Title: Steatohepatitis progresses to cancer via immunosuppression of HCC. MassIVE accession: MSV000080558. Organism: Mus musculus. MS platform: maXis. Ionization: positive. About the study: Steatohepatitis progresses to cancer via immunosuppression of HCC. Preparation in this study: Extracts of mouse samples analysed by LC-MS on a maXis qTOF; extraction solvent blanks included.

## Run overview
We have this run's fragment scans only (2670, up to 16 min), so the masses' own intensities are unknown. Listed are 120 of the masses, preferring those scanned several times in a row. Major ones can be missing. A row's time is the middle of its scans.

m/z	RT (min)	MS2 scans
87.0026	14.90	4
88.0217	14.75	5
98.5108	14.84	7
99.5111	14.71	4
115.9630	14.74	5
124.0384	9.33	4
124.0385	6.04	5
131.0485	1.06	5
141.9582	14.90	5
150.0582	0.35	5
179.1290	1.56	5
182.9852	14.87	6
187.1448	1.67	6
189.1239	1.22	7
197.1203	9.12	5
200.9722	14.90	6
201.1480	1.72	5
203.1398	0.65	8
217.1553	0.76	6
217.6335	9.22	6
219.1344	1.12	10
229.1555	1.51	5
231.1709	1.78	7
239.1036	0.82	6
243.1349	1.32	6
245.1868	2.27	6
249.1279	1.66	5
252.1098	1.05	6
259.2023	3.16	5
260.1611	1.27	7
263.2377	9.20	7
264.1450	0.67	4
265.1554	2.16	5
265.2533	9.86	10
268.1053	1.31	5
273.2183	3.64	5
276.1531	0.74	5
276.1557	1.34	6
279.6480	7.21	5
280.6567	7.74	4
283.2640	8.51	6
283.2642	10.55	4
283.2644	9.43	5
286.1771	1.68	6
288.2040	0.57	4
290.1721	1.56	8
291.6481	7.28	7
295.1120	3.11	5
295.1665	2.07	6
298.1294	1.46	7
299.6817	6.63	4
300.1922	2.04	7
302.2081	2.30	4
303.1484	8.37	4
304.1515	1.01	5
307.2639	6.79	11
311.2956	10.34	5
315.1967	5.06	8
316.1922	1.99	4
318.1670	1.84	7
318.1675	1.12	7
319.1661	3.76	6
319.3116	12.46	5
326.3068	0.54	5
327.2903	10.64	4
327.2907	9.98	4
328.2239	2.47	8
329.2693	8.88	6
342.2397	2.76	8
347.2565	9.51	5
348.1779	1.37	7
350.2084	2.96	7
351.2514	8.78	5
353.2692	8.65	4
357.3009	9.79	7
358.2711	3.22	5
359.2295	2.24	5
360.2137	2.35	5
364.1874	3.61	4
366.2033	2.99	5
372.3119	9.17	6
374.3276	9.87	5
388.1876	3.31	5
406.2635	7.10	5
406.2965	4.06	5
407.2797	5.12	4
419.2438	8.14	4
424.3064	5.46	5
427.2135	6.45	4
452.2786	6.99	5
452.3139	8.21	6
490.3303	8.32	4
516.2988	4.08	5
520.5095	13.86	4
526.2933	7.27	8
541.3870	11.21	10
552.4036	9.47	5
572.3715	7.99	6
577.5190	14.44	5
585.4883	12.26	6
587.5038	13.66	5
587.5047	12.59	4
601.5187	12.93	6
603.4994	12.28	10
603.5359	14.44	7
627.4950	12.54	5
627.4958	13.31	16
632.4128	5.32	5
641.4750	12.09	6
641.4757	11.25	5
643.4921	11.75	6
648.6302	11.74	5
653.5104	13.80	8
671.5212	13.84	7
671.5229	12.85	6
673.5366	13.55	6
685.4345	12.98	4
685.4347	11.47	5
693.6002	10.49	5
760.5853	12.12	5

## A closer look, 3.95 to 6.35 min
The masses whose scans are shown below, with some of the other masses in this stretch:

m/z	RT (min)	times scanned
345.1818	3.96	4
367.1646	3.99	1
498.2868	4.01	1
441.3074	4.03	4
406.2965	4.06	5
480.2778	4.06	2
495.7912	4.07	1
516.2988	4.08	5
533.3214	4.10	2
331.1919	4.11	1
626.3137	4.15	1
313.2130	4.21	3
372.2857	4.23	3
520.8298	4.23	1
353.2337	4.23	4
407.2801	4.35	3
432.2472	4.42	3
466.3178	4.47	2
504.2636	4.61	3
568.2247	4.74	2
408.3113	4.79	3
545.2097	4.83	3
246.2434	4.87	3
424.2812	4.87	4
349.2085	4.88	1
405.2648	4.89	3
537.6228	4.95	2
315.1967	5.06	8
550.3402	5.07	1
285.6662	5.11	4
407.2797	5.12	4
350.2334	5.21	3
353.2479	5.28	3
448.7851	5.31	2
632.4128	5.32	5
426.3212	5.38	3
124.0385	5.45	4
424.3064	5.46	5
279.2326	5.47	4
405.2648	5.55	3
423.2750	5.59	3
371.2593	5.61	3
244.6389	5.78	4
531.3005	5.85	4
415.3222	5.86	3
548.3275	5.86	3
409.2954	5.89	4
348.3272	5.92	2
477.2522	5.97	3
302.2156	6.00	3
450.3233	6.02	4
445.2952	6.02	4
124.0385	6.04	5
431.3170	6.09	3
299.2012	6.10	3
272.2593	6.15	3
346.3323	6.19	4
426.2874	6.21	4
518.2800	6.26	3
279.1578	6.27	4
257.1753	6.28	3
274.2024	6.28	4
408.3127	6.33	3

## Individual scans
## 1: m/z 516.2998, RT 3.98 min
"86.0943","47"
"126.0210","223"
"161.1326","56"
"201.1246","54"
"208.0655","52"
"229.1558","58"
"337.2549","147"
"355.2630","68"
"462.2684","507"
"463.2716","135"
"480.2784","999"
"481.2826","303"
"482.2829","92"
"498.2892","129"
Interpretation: [M+H]+ of C26H45NO7S; best candidate, uncertain: taurohyocholic acid, CC(CCC(=O)NCCS(=O)(=O)O)C1CCC2C3C(O)C(O)C4CC(O)CCC4(C)C3CCC12C. (p = 0.56). Likely class: Steroids and steroid derivatives.
Chance of each structure for C26H45NO7S [M+H]+: taurohyocholic acid, CC(CCC(=O)NCCS(=O)(=O)O)C1CCC2C3C(O)C(O)C4CC(O)CCC4(C)C3CCC12C 56%; CC(CCC(=O)NCCS(=O)(=O)O)C1CCC2C3CC(O)C4CC(O)CCC4(C)C3CC(O)C12C 7%; CC(CCC(=O)NCCS(=O)(=O)O)C1CCC2C3(O)CCC4CC(O)CCC4(C)C3CC(O)C12C 5%; other 32%
Peak formulas, by exact mass: m/z 126.0210 C2H8NO3S+; m/z 161.1326 C12H17+; m/z 337.2549 C21H37OS+ (loss of C5H9NO6); m/z 355.2630 C24H35O2+; m/z 480.2784 C26H42NO5S+ (loss of 2 H2O); m/z 498.2892 C26H44NO6S+ (loss of H2O)

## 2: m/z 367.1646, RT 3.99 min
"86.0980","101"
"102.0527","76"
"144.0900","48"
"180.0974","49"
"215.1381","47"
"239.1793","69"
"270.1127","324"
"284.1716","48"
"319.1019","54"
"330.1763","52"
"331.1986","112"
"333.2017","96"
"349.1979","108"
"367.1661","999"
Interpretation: Not annotated.

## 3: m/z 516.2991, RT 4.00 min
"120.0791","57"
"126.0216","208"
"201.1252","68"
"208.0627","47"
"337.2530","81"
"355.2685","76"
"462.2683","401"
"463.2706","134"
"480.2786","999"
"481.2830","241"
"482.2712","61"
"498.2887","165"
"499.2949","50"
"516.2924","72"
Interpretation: [M+H]+ of C26H45NO7S; best candidate, uncertain: taurohyocholic acid, CC(CCC(=O)NCCS(=O)(=O)O)C1CCC2C3C(O)C(O)C4CC(O)CCC4(C)C3CCC12C. (p = 0.56). Likely class: Steroids and steroid derivatives.
Chance of each structure for C26H45NO7S [M+H]+: taurohyocholic acid, CC(CCC(=O)NCCS(=O)(=O)O)C1CCC2C3C(O)C(O)C4CC(O)CCC4(C)C3CCC12C 56%; CC(CCC(=O)NCCS(=O)(=O)O)C1CCC2C3CC(O)C4CC(O)CCC4(C)C3CC(O)C12C 7%; CC(CCC(=O)NCCS(=O)(=O)O)C1CCC2C3(O)CCC4CC(O)CCC4(C)C3CC(O)C12C 5%; other 32%
Peak formulas, by exact mass: m/z 126.0216 C2H8NO3S+; m/z 208.0627 C7H14NO4S+; m/z 337.2530 C24H33O+; m/z 480.2786 C26H42NO5S+ (loss of 2 H2O); m/z 498.2887 C26H44NO6S+ (loss of H2O); m/z 516.2924 C26H46NO7S+ (precursor)

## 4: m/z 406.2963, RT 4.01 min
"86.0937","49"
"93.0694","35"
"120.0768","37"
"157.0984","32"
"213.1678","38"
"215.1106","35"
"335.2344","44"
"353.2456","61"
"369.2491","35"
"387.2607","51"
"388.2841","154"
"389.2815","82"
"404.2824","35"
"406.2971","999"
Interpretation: Mass differences fit H2O to 388.2841. Fragments with one fitting formula: 93.0694 C7H9+.

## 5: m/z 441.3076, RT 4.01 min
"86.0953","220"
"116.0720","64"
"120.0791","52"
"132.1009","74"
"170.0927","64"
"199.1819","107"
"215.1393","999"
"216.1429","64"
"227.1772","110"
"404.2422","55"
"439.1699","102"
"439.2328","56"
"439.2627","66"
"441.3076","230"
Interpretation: Ion formula probably C22H41N4O5+. (p = 0.53).
Peak formulas, by exact mass: m/z 86.0953 C5H12N+; m/z 132.1009 C6H14NO2+; m/z 170.0927 C7H12N3O2+; m/z 215.1393 C10H19N2O3+; m/z 441.3076 C22H41N4O5+ (precursor)

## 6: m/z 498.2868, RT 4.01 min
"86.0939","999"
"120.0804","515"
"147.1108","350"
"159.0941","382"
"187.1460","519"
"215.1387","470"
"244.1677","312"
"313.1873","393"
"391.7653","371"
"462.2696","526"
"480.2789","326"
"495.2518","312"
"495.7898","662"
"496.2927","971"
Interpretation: Composition C26H44NO6S+; not identified further. This scan alone may not settle the call.

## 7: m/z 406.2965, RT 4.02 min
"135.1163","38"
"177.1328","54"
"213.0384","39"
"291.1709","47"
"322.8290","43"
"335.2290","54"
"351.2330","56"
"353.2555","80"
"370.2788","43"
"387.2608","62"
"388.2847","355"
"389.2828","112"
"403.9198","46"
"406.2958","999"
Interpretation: Composition C24H40NO4+; not identified further.

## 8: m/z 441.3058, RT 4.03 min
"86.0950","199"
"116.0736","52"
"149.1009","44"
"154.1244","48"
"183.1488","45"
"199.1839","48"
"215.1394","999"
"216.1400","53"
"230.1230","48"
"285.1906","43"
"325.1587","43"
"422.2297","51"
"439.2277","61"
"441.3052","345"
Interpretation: Ion formula probably C22H41N4O5+. This scan alone may not settle the call. (p = 0.77).
Peak formulas, by exact mass: m/z 183.1488 C10H19N2O+; m/z 215.1394 C10H19N2O3+; m/z 285.1906 C13H25N4O3+ (loss of C9H16O2); m/z 441.3052 C22H41N4O5+ (precursor)

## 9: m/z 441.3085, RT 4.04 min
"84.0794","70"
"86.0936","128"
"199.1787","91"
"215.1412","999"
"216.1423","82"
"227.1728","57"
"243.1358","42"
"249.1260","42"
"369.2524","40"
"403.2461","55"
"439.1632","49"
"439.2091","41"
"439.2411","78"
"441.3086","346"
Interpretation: Ion formula probably C22H41N4O5+. This scan alone may not settle the call. (p = 0.81).
Peak formulas, by exact mass: m/z 215.1412 C13H17N3+•; m/z 441.3086 C22H41N4O5+ (precursor)

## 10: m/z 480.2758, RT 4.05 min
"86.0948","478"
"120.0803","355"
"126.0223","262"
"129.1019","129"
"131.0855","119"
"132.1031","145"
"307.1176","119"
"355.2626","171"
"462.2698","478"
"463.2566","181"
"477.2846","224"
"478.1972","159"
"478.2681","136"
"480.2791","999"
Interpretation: Fragments with one fitting formula: 131.0855 C10H11+, 129.1019 C6H13N2O+, 120.0803 C8H10N+. Commonly read as 120.0803 (phenylalanine immonium), though other structures fit.

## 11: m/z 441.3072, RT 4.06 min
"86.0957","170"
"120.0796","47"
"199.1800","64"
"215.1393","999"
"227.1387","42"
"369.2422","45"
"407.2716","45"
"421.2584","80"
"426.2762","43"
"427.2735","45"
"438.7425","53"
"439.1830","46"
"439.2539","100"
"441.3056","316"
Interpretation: Ion formula probably C22H41N4O5+. This scan alone may not settle the call. (p = 0.81).
Peak formulas, by exact mass: m/z 86.0957 C5H12N+; m/z 120.0796 C8H10N+; m/z 199.1800 C11H23N2O+; m/z 215.1393 C10H19N2O3+; m/z 227.1387 C11H19N2O3+; m/z 441.3056 C22H41N4O5+ (precursor)

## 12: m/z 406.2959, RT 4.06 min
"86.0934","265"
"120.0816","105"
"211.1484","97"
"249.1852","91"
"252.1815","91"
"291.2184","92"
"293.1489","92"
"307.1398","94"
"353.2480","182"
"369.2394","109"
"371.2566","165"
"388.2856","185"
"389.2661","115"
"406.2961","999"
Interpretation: Ion formula probably C24H40NO4+.

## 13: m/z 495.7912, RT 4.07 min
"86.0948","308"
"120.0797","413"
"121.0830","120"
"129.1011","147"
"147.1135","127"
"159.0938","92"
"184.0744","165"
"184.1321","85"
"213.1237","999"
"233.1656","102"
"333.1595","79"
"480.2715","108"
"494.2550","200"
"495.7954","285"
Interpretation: Fragments with one fitting formula: 120.0797 C8H10N+. Commonly read as 120.0797 (phenylalanine immonium), though other structures fit.

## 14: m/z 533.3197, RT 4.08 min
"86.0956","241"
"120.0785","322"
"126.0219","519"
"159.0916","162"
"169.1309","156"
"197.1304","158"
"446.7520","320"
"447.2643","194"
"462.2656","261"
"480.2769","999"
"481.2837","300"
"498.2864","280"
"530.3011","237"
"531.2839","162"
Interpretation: Fragments with one fitting formula: 159.0916 C10H11N2+, 86.0956 C5H12N+. Commonly read as 159.0916 (tryptophan immonium), 86.0956 (leucine or isoleucine immonium), though other structures fit.

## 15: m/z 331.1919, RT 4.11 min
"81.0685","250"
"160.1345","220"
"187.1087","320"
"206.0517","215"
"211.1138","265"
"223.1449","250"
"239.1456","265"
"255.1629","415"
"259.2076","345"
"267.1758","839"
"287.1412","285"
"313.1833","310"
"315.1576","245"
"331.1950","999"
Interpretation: Unassigned.

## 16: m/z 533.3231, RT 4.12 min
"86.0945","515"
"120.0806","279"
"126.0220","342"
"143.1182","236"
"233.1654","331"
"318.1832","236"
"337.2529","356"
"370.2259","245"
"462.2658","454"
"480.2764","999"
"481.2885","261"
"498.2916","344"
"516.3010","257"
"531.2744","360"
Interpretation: Ion formula probably C29H45N2O7+.

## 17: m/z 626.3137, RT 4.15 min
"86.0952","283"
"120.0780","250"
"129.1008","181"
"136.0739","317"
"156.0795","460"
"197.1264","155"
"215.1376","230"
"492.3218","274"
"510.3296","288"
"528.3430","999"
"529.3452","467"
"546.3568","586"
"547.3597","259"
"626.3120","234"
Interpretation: Ion formula probably C33H49NNaO7S+. (p = 0.60).
Peak formulas, by exact mass: m/z 86.0952 C5H12N+; m/z 120.0780 C6H11NNa+; m/z 156.0795 C11H10N+; m/z 510.3296 C30H47NaO5+•; m/z 528.3430 C33H47NNaO3+ (loss of H2O4S); m/z 626.3120 C33H49NNaO7S+ (precursor)

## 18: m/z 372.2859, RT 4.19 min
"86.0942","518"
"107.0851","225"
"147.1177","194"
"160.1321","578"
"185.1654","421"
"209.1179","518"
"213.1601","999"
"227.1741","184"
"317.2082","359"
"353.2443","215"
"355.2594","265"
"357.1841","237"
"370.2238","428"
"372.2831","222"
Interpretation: C19H38N3O4+; most likely C19H37N3O4 as [M+H]+. No structure assigned.

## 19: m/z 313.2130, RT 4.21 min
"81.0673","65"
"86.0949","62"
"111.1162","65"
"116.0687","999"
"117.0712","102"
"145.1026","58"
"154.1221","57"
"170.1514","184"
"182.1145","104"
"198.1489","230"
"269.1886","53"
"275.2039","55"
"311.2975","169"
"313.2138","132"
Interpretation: Ion formula probably C16H29N2O4+. Some main peaks are unassigned, so the spectrum may be mixed.

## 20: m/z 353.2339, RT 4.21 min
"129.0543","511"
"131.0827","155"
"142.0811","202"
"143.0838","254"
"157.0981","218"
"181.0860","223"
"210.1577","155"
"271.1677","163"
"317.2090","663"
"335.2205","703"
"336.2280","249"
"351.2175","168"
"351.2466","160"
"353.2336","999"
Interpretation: Mass differences fit H2O to 335.2205. Ranked ion formulas (unconfirmed): C20H33O5+ 0.88. Assuming C20H33O5+: assigned product ions: 335.2205 C20H31O4+, 317.2090 C20H29O3+, 271.1677 C18H23O2+, 181.0860 C10H13O3+, 129.0543 C6H9O3+.

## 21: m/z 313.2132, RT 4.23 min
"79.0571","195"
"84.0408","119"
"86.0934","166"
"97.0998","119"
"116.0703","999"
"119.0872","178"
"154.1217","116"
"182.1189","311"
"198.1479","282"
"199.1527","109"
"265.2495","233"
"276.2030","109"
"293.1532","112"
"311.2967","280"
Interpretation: C16H29N2O4+; most likely C16H28N2O4 as [M+H]+. No structure assigned.

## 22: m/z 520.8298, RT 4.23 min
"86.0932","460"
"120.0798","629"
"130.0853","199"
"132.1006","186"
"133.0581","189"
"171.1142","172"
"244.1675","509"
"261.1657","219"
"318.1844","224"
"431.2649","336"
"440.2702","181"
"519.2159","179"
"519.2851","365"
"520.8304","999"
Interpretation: Fragments with one fitting formula: 120.0798 C8H10N+. Commonly read as 120.0798 (phenylalanine immonium), though other structures fit.

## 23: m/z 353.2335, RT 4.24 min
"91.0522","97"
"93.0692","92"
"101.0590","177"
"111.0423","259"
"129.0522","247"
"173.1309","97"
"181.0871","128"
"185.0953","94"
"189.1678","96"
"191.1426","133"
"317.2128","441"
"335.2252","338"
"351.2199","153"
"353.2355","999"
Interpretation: Fragments with one fitting formula: 93.0692 C7H9+.

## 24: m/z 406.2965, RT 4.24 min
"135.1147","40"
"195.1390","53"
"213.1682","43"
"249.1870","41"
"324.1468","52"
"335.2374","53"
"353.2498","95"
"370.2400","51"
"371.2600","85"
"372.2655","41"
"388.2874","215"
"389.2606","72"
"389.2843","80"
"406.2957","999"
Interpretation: Ion formula probably C24H40NO4+.

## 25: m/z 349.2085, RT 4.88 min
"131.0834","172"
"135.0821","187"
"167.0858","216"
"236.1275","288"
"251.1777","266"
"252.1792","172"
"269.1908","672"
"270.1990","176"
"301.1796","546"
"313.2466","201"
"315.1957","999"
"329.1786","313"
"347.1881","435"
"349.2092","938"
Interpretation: No confident match or formula.

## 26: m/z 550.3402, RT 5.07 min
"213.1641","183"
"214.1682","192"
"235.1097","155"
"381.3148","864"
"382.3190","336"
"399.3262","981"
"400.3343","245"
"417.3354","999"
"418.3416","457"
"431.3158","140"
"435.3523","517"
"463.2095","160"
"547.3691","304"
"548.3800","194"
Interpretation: Ion formula probably C27H52NO8S+.

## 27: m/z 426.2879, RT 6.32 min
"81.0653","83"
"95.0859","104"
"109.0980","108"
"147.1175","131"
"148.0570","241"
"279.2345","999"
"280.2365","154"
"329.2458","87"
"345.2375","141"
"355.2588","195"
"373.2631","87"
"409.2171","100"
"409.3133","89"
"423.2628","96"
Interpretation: Ion formula probably C23H40NO6+. This scan alone may not settle the call.

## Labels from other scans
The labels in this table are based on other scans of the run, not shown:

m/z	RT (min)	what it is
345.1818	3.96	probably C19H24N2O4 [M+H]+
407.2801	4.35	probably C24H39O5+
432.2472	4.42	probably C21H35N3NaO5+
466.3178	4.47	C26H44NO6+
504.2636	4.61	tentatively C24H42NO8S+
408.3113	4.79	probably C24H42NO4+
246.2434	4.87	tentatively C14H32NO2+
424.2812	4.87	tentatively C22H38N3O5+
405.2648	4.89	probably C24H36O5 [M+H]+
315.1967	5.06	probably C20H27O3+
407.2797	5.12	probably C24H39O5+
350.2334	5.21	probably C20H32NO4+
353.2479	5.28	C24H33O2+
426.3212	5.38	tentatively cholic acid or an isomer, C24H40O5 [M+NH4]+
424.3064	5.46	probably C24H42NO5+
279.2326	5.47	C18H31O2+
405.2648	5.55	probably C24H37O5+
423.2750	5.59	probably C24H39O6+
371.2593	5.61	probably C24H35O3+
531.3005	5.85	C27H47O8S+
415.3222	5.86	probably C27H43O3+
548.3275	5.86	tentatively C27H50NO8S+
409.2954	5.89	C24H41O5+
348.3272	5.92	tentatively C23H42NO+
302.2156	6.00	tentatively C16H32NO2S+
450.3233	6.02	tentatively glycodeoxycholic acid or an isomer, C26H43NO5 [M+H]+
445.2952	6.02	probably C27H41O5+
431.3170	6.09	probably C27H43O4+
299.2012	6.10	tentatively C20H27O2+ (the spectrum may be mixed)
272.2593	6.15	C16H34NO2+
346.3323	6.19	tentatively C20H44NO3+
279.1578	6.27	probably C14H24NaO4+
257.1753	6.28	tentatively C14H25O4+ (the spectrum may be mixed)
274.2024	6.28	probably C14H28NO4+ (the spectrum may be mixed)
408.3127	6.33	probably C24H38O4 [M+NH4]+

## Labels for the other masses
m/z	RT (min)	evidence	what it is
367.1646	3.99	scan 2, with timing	probably [M+Na]+ of the molecule that gives 345.1818 (C19H24N2O4)
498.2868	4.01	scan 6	probably C26H44NO6S+
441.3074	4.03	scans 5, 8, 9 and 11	tentatively C22H41N4O5+
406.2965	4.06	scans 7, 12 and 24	probably C24H40NO4+
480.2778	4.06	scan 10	unlabelled
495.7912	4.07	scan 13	unlabelled
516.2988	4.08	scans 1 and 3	tentatively taurohyocholic acid, C26H45NO7S [M+H]+
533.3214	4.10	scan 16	tentatively C29H45N2O7+
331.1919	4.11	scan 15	unlabelled
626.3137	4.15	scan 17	tentatively C33H49NNaO7S+
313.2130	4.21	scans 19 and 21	probably C16H28N2O4 [M+H]+
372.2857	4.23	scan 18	probably C19H37N3O4 [M+H]+
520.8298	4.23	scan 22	unlabelled
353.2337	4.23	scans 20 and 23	unlabelled
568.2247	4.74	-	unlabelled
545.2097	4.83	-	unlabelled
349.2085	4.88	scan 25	unlabelled
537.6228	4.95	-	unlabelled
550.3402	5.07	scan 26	tentatively C27H52NO8S+
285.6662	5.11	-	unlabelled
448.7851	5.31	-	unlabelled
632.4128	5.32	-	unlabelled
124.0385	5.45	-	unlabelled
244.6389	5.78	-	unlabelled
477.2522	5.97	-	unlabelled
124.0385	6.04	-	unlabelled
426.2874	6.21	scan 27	tentatively C23H40NO6+
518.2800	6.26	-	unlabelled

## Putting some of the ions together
- At 3.96 min, 2 masses probably come from one molecule, C19H24N2O4: 345.1818 [M+H]+ and 367.1646 [M+Na]+.